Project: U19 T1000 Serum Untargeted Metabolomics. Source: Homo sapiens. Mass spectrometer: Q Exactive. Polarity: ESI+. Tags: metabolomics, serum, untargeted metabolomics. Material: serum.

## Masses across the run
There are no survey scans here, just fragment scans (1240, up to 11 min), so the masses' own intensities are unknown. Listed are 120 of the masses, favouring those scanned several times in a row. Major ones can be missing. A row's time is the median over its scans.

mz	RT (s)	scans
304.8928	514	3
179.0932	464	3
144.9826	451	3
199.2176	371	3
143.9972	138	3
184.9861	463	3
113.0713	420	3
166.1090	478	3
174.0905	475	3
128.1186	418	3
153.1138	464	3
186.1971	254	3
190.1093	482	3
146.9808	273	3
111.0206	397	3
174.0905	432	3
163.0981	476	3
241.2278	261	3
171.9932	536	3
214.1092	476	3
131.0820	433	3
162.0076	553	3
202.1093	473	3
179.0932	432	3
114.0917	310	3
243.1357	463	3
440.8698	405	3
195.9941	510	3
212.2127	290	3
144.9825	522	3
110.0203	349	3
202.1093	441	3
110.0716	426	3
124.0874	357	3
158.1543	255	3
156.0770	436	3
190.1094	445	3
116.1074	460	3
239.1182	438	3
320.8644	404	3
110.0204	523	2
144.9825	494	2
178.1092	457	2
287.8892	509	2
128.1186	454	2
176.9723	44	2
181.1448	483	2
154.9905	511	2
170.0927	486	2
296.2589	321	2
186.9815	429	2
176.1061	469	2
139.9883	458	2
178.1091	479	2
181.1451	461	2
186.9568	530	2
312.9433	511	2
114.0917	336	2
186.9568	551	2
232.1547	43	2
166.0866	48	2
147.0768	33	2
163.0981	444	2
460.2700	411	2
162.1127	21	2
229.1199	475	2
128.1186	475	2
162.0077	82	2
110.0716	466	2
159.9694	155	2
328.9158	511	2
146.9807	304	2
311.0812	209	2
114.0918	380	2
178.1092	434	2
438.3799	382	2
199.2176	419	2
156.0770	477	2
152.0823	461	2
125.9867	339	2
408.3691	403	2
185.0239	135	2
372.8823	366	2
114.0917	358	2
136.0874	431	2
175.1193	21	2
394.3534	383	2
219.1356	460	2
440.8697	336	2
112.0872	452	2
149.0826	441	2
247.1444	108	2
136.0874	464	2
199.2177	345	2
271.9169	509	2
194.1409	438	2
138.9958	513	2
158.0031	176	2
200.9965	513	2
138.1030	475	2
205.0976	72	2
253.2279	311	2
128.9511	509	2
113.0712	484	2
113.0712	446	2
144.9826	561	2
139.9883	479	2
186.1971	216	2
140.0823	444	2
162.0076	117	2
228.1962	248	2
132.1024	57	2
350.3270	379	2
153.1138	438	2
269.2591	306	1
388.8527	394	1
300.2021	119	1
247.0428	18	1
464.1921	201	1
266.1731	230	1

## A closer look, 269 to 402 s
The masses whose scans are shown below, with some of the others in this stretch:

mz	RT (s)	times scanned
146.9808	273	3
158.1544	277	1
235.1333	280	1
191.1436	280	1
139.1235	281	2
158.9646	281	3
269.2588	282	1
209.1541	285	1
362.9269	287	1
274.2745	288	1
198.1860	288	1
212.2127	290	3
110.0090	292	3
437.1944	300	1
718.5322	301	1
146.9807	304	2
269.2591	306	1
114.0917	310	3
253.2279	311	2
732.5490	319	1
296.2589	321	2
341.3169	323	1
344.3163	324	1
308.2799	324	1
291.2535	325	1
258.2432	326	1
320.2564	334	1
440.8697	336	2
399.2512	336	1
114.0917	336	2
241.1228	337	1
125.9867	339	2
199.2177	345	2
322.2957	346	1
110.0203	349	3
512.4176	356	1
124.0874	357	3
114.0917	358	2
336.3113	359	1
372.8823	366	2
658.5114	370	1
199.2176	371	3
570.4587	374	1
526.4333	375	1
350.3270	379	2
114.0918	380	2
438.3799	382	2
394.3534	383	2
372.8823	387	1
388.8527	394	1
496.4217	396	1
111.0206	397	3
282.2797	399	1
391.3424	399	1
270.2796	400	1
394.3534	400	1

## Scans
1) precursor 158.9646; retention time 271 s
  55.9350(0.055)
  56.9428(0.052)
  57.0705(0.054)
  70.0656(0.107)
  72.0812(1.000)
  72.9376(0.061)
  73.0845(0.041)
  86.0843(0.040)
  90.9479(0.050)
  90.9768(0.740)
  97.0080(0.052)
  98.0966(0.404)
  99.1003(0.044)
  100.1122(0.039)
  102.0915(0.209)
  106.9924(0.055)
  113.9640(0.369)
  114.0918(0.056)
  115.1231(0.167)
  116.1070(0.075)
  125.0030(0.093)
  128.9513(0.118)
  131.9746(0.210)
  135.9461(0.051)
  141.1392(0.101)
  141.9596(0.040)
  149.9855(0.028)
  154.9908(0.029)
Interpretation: Reads as salt cluster ion. This scan alone may not settle the call.

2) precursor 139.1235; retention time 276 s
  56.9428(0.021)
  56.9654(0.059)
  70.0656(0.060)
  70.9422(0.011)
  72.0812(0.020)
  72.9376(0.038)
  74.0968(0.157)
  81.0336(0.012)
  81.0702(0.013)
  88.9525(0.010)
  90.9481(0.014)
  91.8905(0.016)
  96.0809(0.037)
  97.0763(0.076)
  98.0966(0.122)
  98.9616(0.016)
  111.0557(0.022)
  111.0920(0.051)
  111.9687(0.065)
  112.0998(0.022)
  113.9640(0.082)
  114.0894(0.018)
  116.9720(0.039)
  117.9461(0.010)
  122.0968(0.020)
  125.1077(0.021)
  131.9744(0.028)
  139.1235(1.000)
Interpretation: Tentative composition C8H15N2+. The call may need more than this one scan.
Annotated peaks: 139.1235: C8H15N2+ (precursor) | 125.1077: C7H13N2+ loss of CH2 | 122.0968: C8H12N+ loss of NH3 | 111.0920: C6H11N2+ loss of C2H4 | 98.0966: C6H12N+ loss of C2H3N | 97.0763: C5H9N2+ loss of C3H6 | 96.0809: C6H10N+ loss of C2H5N | 81.0702: C6H9+ loss of C2H6N2 | 74.0968: C4H12N+ loss of C4H3N | 72.0812: C4H10N+ loss of C4H5N | 70.0656: C4H8N+ loss of C4H7N

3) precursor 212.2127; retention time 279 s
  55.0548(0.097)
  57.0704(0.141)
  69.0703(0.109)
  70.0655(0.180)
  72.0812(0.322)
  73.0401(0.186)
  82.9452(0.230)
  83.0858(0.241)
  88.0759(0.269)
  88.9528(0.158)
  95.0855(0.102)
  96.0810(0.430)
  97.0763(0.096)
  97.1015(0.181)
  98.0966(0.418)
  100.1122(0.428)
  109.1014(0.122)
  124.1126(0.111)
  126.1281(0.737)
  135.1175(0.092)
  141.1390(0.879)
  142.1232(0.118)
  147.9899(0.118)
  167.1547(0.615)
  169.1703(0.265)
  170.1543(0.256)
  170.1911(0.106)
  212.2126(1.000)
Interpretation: Likely formula C12H25N3 ([M+H]+, ion C12H26N3+).
Annotated peaks: 212.2126: C12H26N3+ (precursor) | 170.1911: C11H24N+ loss of CH2N2 | 169.1703: C10H21N2+ loss of C2H5N | 167.1547: C10H19N2+ loss of C2H7N | 141.1390: C8H17N2+ loss of C4H9N | 126.1281: C8H16N+ loss of C4H10N2 | 124.1126: C8H14N+ loss of C4H12N2 | 109.1014: C8H13+ loss of C4H13N3 | 100.1122: C6H14N+ loss of C6H12N2 | 98.0966: C6H12N+ loss of C6H14N2 | 97.1015: C7H13+ loss of C5H13N3 | 97.0763: C5H9N2+ loss of C7H17N | 96.0810: C6H10N+ loss of C6H16N2 | 95.0855: C7H11+ loss of C5H15N3 | 83.0858: C6H11+ loss of C6H15N3 | 72.0812: C4H10N+ loss of C8H16N2 | 70.0655: C4H8N+ loss of C8H18N2 | 69.0703: C5H9+ loss of C7H17N3 | 57.0704: C4H9+ loss of C8H17N3 | 55.0548: C4H7+ loss of C8H19N3

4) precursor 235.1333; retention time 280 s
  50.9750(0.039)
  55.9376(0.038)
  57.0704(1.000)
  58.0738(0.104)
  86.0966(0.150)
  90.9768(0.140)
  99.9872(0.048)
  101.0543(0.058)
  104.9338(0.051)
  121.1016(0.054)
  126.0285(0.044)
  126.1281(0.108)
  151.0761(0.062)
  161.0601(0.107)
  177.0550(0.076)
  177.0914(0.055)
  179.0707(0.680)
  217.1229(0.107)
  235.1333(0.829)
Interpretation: Precursor loses H2O to 217.1229, C4H8 to 179.0707. Low-mass fragments fit 151.0761 C9H11O2+, 126.1281 C8H16N+, 121.1016 C9H13+, 86.0966 C5H12N+, 57.0704 C4H9+. Possible markers: 86.0966 (leucine or isoleucine immonium).

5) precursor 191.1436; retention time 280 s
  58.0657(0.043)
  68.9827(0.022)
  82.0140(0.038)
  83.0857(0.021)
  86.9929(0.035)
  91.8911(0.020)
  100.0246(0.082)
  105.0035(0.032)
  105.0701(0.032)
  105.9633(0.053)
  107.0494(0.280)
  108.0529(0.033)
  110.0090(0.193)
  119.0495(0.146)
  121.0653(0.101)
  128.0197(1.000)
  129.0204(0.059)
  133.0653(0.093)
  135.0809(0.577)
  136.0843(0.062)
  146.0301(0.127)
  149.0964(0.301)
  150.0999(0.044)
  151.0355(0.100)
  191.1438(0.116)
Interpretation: Tentative composition C13H19O+. The call may need more than this one scan.

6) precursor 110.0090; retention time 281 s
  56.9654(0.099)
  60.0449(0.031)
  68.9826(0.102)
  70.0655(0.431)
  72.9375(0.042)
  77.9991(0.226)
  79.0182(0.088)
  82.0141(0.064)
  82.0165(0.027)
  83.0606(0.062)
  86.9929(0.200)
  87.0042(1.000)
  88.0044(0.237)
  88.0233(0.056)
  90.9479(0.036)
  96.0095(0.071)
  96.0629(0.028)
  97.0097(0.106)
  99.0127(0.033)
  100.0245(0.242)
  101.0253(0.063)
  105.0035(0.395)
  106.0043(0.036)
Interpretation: Probably not a sample metabolite as such: magnesium adduct ion, MgC3H4NO2+.

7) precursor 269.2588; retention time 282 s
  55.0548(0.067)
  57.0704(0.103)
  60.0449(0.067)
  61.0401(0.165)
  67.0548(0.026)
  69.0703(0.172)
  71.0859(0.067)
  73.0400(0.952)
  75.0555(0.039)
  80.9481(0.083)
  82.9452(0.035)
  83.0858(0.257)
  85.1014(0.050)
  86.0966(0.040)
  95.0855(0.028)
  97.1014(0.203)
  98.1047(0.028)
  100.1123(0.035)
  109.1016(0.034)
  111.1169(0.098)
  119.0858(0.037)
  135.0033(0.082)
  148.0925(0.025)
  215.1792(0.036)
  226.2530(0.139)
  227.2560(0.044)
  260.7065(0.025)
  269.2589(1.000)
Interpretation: Likely formula C16H32N2O ([M+H]+, ion C16H33N2O+).
Annotated peaks: 269.2589: C16H33N2O+ (precursor) | 226.2530: C15H32N+ loss of HNCO | 111.1169: C8H15+ loss of C8H18N2O | 97.1014: C7H13+ loss of C9H20N2O | 86.0966: C5H12N+ loss of C11H21NO | 85.1014: C6H13+ loss of C10H20N2O | 83.0858: C6H11+ loss of C10H22N2O | 75.0555: C2H7N2O+ loss of C14H26 | 73.0400: C2H5N2O+ loss of C14H28 | 71.0859: C5H11+ loss of C11H22N2O | 69.0703: C5H9+ | 60.0449: C2H6NO+ | 57.0704: C4H9+ | 55.0548: C4H7+

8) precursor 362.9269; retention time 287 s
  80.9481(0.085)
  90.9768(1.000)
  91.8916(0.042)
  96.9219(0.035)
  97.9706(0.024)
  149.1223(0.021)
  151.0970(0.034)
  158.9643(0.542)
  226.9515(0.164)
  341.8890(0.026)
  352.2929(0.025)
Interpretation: Reads as salt cluster ion.

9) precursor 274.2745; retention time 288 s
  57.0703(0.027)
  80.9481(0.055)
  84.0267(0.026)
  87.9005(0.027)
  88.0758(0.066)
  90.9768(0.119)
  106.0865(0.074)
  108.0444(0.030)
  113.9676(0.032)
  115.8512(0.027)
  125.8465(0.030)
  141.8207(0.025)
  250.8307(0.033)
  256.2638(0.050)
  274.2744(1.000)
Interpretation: Composition C16H36NO2+; not identified further.

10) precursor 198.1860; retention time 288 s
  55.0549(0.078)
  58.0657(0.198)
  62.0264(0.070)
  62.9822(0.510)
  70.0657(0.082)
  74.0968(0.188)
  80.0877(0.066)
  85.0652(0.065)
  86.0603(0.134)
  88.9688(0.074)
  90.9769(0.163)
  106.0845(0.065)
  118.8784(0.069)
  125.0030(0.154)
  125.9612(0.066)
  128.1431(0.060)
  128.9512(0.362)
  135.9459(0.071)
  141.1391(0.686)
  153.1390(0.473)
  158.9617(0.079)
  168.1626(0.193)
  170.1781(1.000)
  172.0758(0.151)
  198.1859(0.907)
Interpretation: Low-mass fragments fit 153.1390 C9H17N2+, 141.1391 C8H17N2+, 86.0603 C4H8NO+, 85.0652 C5H9O+, 74.0968 C4H12N+, 70.0657 C4H8N+, 58.0657 C3H8N+.

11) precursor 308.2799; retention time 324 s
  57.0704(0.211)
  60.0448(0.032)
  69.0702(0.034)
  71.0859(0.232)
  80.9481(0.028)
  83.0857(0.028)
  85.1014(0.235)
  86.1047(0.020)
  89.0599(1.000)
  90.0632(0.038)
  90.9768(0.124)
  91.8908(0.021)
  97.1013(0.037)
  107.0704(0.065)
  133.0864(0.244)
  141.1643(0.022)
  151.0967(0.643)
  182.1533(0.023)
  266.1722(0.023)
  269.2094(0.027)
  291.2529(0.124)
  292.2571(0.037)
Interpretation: Likely formula C16H34O4 ([M+NH4]+, ion C16H38NO4+). Likely class: Organooxygen compounds.
Ranked candidates for C16H34O4 [M+NH4]+: 2-[2-(2-decoxyethoxy)ethoxy]ethanol, CCCCCCCCCCOCCOCCOCCO, p=49% | 2-[2-[2-(8-methylnonoxy)ethoxy]ethoxy]ethanol, CC(C)CCCCCCCOCCOCCOCCO, p=14% | 2-[2-[2-(3-methylnonoxy)ethoxy]ethoxy]ethanol, CCCCCCC(C)CCOCCOCCOCCO, p=6% | 2-[2-[2-(7-methylnonoxy)ethoxy]ethoxy]ethanol, CCC(C)CCCCCCOCCOCCOCCO, p=4% | other, p=27%
Annotated peaks: 291.2529: C16H35O4+ loss of NH3 | 151.0967: C6H15O4+ loss of C10H23N | 107.0704: C4H11O3+ | 85.1014: C6H13+ | 71.0859: C5H11+ | 57.0704: C4H9+

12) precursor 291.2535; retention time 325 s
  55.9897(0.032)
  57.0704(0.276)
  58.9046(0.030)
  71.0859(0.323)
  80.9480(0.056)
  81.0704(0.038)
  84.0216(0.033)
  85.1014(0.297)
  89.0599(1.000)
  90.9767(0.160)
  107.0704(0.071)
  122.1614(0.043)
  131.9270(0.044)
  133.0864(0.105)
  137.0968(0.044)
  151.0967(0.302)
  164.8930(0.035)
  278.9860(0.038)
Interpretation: Appears at about the same time as scan 11, and the two masses fit one molecule, C16H34O4, as [M+NH4]+ there and [M+H]+ here. Likely 2-[2-(2-decoxyethoxy)ethoxy]ethanol, CCCCCCCCCCOCCOCCOCCO or a close isomer (C16H34O4, [M+H]+). Likely class: Organooxygen compounds.
Annotated peaks: 151.0967: C6H15O4+ loss of C10H20 | 137.0968: C9H13O+ | 107.0704: C4H11O3+ loss of C12H24O | 85.1014: C6H13+ | 71.0859: C5H11+ | 57.0704: C4H9+

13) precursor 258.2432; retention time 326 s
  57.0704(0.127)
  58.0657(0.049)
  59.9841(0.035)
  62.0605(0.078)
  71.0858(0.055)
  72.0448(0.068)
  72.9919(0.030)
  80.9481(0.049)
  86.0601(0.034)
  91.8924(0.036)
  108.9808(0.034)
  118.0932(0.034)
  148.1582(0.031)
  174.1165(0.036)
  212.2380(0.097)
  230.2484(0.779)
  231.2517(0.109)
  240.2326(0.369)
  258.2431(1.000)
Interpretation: Likely formula C15H31NO2 ([M+H]+, ion C15H32NO2+). Likely class: Carboxylic acids and derivatives.
Ranked candidates for C15H31NO2 [M+H]+: CCCCCCCCCCCCN(C=O)CCO (in silico), p=20% | other, p=80%
Annotated peaks: 258.2431: C15H32NO2+ (precursor) | 240.2326: C15H30NO+ loss of H2O | 230.2484: C14H32NO+ loss of CO | 212.2380: C14H30N+ loss of CH2O2 | 86.0601: C4H8NO+ loss of C11H24O | 72.0448: C3H6NO+ loss of C12H26O | 71.0858: C5H11+ loss of C10H21NO2 | 62.0605: C2H8NO+ loss of C13H24O | 58.0657: C3H8N+ | 57.0704: C4H9+

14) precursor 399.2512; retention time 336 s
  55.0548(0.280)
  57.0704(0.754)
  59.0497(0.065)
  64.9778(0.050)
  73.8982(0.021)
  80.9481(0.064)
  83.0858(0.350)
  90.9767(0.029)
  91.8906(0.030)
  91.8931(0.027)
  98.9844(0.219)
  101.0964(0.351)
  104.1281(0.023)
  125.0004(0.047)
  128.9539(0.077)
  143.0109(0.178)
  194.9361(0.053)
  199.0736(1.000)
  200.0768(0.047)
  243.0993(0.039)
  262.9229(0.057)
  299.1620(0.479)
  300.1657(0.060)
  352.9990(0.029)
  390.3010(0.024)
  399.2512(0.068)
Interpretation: [M+H]+ of C18H39O7P: Tri(butoxyethyl)phosphate, CCCCOCCOP(=O)(OCCOCCCC)OCCOCCCC. Likely class: Organic phosphoric acids and derivatives.
Ranked candidates for C18H39O7P [M+H]+: Tri(butoxyethyl)phosphate, CCCCOCCOP(=O)(OCCOCCCC)OCCOCCCC, p=96% | other, p=4%
Annotated peaks: 399.2512: C18H40O7P+ (precursor) | 299.1620: C12H28O6P+ (piece *OP(=O)(OCCOCCCC)OCCOCCCC) | 199.0736: C6H16O5P+ | 143.0109: C2H8O5P+ | 125.0004: C2H6O4P+ | 101.0964: C6H13O+ (piece *CCOCCCC) | 98.9844: H4O4P+ | 83.0858: C6H11+ | 59.0497: C3H7O+ | 57.0704: C4H9+ (piece *CCCC) | 55.0548: C4H7+

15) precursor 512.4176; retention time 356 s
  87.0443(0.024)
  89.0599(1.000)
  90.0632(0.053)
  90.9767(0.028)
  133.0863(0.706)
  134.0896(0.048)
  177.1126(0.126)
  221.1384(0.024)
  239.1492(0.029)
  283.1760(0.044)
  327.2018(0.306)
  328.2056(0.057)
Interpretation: Likely formula C26H54O8 ([M+NH4]+, ion C26H58NO8+). Likely class: Organooxygen compounds.
Annotated peaks: 327.2018: C14H31O8+ loss of C12H27N | 283.1760: C12H27O7+ | 177.1126: C8H17O4+ | 133.0863: C6H13O3+ | 89.0599: C4H9O2+

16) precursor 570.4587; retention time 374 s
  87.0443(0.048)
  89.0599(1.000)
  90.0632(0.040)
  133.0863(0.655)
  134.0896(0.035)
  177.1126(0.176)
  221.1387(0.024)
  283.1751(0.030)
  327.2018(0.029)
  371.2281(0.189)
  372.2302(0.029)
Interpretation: Likely formula C29H60O9 ([M+NH4]+, ion C29H64NO9+). Likely class: Organooxygen compounds.
Ranked candidates for C29H60O9 [M+NH4]+: CCCCCCCCCCCC(C)OCCOCCOCCOCCOCCOCCOCCOCCO, p=26% | CCCCCCCCCCCCCOCCOCCOCCOCCOCCOCCOCCOCCO, p=14% | CCCCCCCCCCC(CC)OCCOCCOCCOCCOCCOCCOCCOCCO (in silico), p=4% | CCCCCCC(CCCCCC)OCCOCCOCCOCCOCCOCCOCCOCCO (in silico), p=3% | other, p=53%
Annotated peaks: 371.2281: C16H35O9+ loss of C13H29N | 177.1126: C8H17O4+ | 133.0863: C6H13O3+ | 89.0599: C4H9O2+ | 87.0443: C4H7O2+

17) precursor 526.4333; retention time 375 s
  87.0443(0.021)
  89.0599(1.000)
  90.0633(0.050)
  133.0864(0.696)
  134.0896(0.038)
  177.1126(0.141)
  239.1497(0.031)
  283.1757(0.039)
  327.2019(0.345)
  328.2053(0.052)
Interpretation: Likely formula C27H56O8 ([M+NH4]+, ion C27H60NO8+). Likely class: Organooxygen compounds.
Ranked candidates for C27H56O8 [M+NH4]+: CCCCCCCCCCCCCOCCOCCOCCOCCOCCOCCOCCO, p=19% | CCCCCCCCCCCC(C)OCCOCCOCCOCCOCCOCCOCCO (in silico), p=10% | other, p=71%
Annotated peaks: 327.2019: C14H31O8+ loss of C13H29N

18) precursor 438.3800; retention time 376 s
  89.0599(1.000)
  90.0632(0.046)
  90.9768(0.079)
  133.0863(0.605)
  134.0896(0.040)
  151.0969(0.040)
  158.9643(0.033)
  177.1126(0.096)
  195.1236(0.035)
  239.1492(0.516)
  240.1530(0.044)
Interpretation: Likely formula C23H48O6 ([M+NH4]+, ion C23H52NO6+). Likely class: Organooxygen compounds.
Ranked candidates for C23H48O6 [M+NH4]+: 2-[2-[2-[2-(2-tridecoxyethoxy)ethoxy]ethoxy]ethoxy]ethanol, CCCCCCCCCCCCCOCCOCCOCCOCCOCCO, p=13% | CCCCCCCCCCCC(C)OCCOCCOCCOCCOCCO (in silico), p=8% | CCCCCCCC(CCCCC)OCCOCCOCCOCCOCCO, p=3% | other, p=76%
Annotated peaks: 239.1492: C10H23O6+ loss of C13H29N

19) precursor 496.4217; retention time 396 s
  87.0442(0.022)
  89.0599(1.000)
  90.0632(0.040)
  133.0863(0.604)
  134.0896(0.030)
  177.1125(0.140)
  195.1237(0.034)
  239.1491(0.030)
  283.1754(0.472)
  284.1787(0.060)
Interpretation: Likely formula C26H54O7 ([M+NH4]+, ion C26H58NO7+). Likely class: Organooxygen compounds.
Annotated peaks: 283.1754: C12H27O7+

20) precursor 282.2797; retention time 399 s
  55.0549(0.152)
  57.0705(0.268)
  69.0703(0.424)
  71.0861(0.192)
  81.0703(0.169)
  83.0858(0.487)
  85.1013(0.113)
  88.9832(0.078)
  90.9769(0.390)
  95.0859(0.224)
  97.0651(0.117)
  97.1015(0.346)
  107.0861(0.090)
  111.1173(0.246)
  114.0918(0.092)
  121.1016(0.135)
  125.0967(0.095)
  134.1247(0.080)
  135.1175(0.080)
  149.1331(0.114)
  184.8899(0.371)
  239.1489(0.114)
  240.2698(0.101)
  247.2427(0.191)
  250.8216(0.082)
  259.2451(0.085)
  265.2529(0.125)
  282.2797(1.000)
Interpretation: Composition C18H36NO+; not identified further.
Annotated peaks: 282.2797: C18H36NO+ (precursor) | 265.2529: C18H33O+ loss of NH3 | 247.2427: C18H31+ loss of H2O + NH3 | 240.2698: C16H34N+ loss of C2H2O | 149.1331: C11H17+ | 135.1175: C10H15+ | 125.0967: C8H13O+ loss of C10H23N | 121.1016: C9H13+ | 114.0918: C6H12NO+ loss of C12H24 | 111.1173: C8H15+ loss of C10H21NO | 107.0861: C8H11+ | 97.1015: C7H13+ loss of C11H23NO | 97.0651: C6H9O+ loss of C12H27N | 95.0859: C7H11+ loss of C11H25NO | 85.1013: C6H13+ loss of C12H23NO | 83.0858: C6H11+ loss of C12H25NO | 81.0703: C6H9+ | 71.0861: C5H11+ | 69.0703: C5H9+ | 57.0705: C4H9+ | 55.0549: C4H7+

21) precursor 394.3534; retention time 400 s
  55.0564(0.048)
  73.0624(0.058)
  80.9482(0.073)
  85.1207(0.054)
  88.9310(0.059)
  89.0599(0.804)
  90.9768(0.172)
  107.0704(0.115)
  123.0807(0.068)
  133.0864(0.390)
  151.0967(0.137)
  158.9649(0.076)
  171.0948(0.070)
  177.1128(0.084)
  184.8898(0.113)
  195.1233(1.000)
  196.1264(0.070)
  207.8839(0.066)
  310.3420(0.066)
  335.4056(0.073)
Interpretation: Likely formula C21H44O5 ([M+NH4]+, ion C21H48NO5+). Likely class: Organooxygen compounds.
Ranked candidates for C21H44O5 [M+NH4]+: 2-[2-[2-(2-tridecoxyethoxy)ethoxy]ethoxy]ethanol, CCCCCCCCCCCCCOCCOCCOCCOCCO, p=13% | 2-[2-[2-(2-tridecan-7-yloxyethoxy)ethoxy]ethoxy]ethanol, CCCCCCC(CCCCCC)OCCOCCOCCOCCO, p=6% | CCCCCCCCCCCC(C)OCCOCCOCCOCCO (in silico), p=4% | other, p=77%
Annotated peaks: 195.1233: C8H19O5+ loss of C13H29N | 151.0967: C6H15O4+ | 123.0807: C8H11O+ | 107.0704: C4H11O3+

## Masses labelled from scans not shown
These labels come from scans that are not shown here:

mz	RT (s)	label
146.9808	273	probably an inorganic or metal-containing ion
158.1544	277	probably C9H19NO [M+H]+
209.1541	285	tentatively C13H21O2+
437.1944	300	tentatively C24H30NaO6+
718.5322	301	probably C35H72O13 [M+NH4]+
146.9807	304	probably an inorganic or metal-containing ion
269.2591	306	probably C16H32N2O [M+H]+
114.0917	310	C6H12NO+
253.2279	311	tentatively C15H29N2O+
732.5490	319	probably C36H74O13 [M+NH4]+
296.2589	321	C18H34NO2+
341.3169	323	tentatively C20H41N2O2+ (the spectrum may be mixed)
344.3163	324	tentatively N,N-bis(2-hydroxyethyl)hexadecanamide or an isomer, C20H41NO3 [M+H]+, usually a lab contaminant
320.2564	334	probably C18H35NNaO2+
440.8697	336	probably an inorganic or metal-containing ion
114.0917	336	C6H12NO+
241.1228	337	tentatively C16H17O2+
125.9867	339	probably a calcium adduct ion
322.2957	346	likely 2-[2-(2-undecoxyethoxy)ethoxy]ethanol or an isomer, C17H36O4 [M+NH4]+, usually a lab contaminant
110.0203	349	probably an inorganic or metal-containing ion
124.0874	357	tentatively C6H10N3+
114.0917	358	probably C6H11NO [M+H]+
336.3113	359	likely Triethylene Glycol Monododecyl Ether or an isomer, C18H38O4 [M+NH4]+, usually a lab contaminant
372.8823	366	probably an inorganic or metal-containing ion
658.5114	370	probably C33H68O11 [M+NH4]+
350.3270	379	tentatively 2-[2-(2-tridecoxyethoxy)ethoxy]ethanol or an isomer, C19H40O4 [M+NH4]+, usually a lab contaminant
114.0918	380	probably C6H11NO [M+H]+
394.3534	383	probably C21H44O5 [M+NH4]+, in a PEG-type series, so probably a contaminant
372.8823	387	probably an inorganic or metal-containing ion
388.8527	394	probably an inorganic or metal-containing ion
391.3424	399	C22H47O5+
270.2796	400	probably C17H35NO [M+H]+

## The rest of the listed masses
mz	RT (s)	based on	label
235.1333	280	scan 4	no label
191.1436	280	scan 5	tentatively C13H19O+
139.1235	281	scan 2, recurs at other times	tentatively C8H15N2+ (perhaps background, or a peak's tail)
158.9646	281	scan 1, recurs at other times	probably a salt cluster ion (perhaps background, or a peak's tail)
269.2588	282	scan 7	probably C16H32N2O [M+H]+
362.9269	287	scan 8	probably a salt cluster ion
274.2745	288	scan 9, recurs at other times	probably C16H36NO2+ (perhaps background, or a peak's tail)
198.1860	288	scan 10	no label
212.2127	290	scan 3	probably C12H25N3 [M+H]+
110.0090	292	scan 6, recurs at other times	probably a magnesium adduct ion (perhaps background, or a peak's tail)
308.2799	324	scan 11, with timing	probably [M+NH4]+ of the molecule that gives 291.2535 (likely 2-[2-(2-decoxyethoxy)ethoxy]ethanol or an isomer), usually a lab contaminant
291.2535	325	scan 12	likely 2-[2-(2-decoxyethoxy)ethoxy]ethanol or an isomer, C16H34O4 [M+H]+, usually a lab contaminant
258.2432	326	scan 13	probably C15H31NO2 [M+H]+
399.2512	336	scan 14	Tri(butoxyethyl)phosphate, C18H39O7P [M+H]+, usually a lab contaminant
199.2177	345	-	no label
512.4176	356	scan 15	probably C26H54O8 [M+NH4]+, in a PEG-type series, so probably a contaminant
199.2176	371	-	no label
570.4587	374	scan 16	probably C29H60O9 [M+NH4]+, in a PEG-type series, so probably a contaminant
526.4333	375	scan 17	probably C27H56O8 [M+NH4]+, in a PEG-type series, so probably a contaminant
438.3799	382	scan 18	probably C23H48O6 [M+NH4]+, in a PEG-type series, so probably a contaminant
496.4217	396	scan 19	probably C26H54O7 [M+NH4]+, in a PEG-type series, so probably a contaminant
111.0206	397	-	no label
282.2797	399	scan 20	C18H36NO+
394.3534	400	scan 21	probably C21H44O5 [M+NH4]+, in a PEG-type series, so probably a contaminant

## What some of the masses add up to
- At 325 s, 2 masses probably come from one molecule, likely 2-[2-(2-decoxyethoxy)ethoxy]ethanol or an isomer (C16H34O4), usually a lab contaminant: 291.2535 [M+H]+ and 308.2799 [M+NH4]+.